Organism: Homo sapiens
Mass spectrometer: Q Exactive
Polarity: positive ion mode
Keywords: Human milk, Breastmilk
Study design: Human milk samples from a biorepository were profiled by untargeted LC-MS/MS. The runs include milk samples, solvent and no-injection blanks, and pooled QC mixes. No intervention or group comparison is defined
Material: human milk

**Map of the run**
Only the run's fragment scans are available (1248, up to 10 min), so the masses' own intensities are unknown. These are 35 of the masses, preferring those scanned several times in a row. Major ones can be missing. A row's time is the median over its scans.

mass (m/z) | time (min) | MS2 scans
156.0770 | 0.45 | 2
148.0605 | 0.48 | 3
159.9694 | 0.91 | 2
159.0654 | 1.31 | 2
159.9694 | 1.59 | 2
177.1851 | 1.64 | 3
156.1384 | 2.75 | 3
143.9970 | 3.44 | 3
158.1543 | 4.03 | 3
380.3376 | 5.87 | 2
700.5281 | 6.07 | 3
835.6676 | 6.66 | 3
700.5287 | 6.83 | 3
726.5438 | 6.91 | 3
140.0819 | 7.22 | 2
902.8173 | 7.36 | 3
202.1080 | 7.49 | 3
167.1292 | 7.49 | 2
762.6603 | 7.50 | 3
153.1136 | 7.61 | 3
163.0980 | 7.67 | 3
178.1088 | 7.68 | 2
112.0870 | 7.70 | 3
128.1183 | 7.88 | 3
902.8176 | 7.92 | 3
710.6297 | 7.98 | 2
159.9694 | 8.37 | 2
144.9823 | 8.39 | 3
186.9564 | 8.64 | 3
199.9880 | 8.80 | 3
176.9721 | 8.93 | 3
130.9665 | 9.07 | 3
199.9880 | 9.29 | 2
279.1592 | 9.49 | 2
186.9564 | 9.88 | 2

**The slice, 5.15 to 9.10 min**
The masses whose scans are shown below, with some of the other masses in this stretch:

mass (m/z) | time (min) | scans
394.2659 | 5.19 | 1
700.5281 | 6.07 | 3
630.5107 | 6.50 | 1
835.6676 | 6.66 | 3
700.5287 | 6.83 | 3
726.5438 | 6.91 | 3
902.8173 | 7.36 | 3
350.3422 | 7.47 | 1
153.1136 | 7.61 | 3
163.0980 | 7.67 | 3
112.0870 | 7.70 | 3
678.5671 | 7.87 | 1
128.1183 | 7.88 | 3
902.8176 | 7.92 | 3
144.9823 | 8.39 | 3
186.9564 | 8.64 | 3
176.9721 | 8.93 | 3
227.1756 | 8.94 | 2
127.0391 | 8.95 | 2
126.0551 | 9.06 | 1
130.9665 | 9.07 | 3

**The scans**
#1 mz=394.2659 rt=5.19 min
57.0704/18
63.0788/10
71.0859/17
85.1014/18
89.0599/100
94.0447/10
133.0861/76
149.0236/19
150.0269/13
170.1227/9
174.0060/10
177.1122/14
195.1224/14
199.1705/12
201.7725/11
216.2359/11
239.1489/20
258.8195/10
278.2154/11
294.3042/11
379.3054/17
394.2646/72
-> Small ions: 133.0861 C6H13O3+, 89.0599 C4H9O2+, 85.1014 C6H13+, 71.0859 C5H11+. Commonly read as 133.0861 (polyethylene glycol unit), 89.0599 (polyethylene glycol unit), though other structures fit.

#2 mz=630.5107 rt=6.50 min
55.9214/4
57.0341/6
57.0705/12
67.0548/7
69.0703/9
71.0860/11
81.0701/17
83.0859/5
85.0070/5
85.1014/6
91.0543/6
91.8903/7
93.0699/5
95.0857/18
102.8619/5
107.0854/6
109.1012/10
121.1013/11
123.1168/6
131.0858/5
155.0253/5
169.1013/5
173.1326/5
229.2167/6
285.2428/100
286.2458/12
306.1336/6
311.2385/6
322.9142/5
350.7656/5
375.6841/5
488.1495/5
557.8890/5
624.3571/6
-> Best ion formula, uncertain: C39H68NO5+.
Peak formulas, by exact mass: 306.1336 = C16H20NO5+; 285.2428 = C17H33O3+; 229.2167 = C14H29O2+; 173.1326 = C13H17+; 169.1013 = C13H13+; 131.0858 = C10H11+; 123.1168 = C9H15+; 121.1013 = C9H13+; 109.1012 = C8H13+; 107.0854 = C8H11+; 95.0857 = C7H11+; 93.0699 = C7H9+; 91.0543 = C7H7+; 85.1014 = C6H13+; 83.0859 = C6H11+; 81.0701 = C6H9+; 71.0860 = C5H11+; 69.0703 = C5H9+; 67.0548 = C5H7+; 57.0705 = C4H9+; 57.0341 = C3H5O+

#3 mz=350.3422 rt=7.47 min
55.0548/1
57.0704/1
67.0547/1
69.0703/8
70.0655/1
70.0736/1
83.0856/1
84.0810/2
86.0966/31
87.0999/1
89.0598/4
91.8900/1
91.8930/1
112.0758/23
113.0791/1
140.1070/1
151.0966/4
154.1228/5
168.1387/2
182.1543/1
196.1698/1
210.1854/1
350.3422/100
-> Likely formula C23H43NO ([M+H]+, ion C23H44NO+). Estimated probability 0.87. Likely class: Piperidines.
Peak formulas, by exact mass: 350.3422 = precursor; 182.1543 = C11H20NO+; 168.1387 = C10H18NO+; 154.1228 = C9H16NO+; 112.0758 = C6H10NO+; 86.0966 = C5H12N+; 84.0810 = C5H10N+; 69.0703 = C5H9+

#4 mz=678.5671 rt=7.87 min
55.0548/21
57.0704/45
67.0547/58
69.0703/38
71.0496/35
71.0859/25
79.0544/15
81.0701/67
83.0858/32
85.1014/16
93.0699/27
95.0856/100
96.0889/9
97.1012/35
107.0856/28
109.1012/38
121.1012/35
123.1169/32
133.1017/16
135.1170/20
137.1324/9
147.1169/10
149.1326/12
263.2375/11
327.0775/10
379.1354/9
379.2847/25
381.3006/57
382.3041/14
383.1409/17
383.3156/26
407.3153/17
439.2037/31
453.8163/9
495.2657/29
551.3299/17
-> Best ion formula, uncertain: C41H76NO6+.
Peak formulas, by exact mass: 407.3153 = C25H43O4+; 383.3156 = C23H43O4+; 381.3006 = C23H41O4+; 379.2847 = C23H39O4+; 263.2375 = C18H31O+; 149.1326 = C11H17+; 147.1169 = C11H15+; 137.1324 = C10H17+; 135.1170 = C10H15+; 133.1017 = C10H13+; 123.1169 = C9H15+; 121.1012 = C9H13+; 109.1012 = C8H13+; 107.0856 = C8H11+; 97.1012 = C7H13+; 95.0856 = C7H11+; 93.0699 = C7H9+; 85.1014 = C6H13+; 83.0858 = C6H11+; 81.0701 = C6H9+; 79.0544 = C6H7+; 71.0859 = C5H11+; 71.0496 = C4H7O+; 69.0703 = C5H9+; 67.0547 = C5H7+; 57.0704 = C4H9+; 55.0548 = C4H7+

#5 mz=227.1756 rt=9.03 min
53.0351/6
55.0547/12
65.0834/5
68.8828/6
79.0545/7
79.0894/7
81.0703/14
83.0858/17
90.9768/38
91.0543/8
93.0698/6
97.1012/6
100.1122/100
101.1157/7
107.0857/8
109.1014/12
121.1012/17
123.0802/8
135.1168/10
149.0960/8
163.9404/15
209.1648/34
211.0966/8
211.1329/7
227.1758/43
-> Likely formula C12H22N2O2 ([M+H]+, ion C12H23N2O2+). Estimated probability 0.75.
Peak formulas, by exact mass: 227.1758 = precursor; 209.1648 = C12H21N2O+; 149.0960 = C10H13O+; 135.1168 = C10H15+; 123.0802 = C8H11O+; 121.1012 = C9H13+; 109.1014 = C8H13+; 107.0857 = C8H11+; 100.1122 = C6H14N+; 97.1012 = C7H13+; 93.0698 = C7H9+; 91.0543 = C7H7+; 83.0858 = C6H11+; 81.0703 = C6H9+; 79.0545 = C6H7+; 55.0547 = C4H7+
Ranked candidates for C12H22N2O2 [M+H]+: 1,8-diazacyclotetradecane-2,7-dione, O=C1CCCCC(=O)NCCCCCCN1: 37%; 3-pentyl-6-propan-2-ylpiperazine-2,5-dione, CCCCCC1NC(=O)C(C(C)C)NC1=O: 6%; 3-(3-methylbutyl)-6-propan-2-ylpiperazine-2,5-dione, CC(C)CCC1NC(=O)C(C(C)C)NC1=O: 4%; something else: 53%

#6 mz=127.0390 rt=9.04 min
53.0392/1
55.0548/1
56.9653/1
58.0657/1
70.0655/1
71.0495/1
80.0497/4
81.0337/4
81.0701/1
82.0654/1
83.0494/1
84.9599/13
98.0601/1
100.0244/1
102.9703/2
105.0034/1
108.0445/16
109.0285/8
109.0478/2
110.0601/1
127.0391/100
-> Ion formula C6H7O3+; adduct and structure open.

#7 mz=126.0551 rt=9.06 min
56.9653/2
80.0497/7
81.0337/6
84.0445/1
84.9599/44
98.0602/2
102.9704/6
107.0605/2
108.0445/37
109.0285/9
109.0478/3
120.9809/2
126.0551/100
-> Likely formula C6H7NO2 ([M+H]+, ion C6H8NO2+). Estimated probability 0.96. Likely class: Phenols.
Peak formulas, by exact mass: 126.0551 = precursor; 109.0285 = C6H5O2+; 108.0445 = C6H6NO+; 81.0337 = C5H5O+; 80.0497 = C5H6N+
Ranked candidates for C6H7NO2 [M+H]+: 4-aminobenzene-1,3-diol, Nc1ccc(O)cc1O: 7%; 4-Aminocatechol, Nc1ccc(O)c(O)c1: 7%; 3-aminobenzene-1,2-diol, Nc1cccc(O)c1O: 7%; 2-aminobenzene-1,3-diol, Nc1c(O)cccc1O: 5%; aminohydroquinone, Nc1cc(O)ccc1O: 4%; something else: 70%

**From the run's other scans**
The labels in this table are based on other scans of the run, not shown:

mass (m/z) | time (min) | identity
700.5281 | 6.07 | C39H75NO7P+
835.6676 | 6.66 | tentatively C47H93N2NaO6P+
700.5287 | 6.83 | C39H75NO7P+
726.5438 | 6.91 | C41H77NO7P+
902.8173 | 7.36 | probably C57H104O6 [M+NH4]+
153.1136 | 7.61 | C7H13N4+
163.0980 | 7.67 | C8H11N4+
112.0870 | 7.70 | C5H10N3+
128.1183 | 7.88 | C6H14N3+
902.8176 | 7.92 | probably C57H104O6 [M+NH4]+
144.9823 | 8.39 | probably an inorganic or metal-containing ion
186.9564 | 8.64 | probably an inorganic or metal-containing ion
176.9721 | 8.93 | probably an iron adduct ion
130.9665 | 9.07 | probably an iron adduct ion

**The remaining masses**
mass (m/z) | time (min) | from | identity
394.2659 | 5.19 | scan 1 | unassigned
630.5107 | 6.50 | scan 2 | tentatively C39H68NO5+
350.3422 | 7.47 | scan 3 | probably C23H43NO [M+H]+
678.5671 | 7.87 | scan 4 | tentatively C41H76NO6+
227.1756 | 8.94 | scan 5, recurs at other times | probably C12H22N2O2 [M+H]+ (perhaps background, or a peak's tail)
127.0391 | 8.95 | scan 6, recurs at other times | probably C6H7O3+ (perhaps background, or a peak's tail)
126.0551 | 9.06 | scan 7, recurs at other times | probably C6H7NO2 [M+H]+ (perhaps background, or a peak's tail)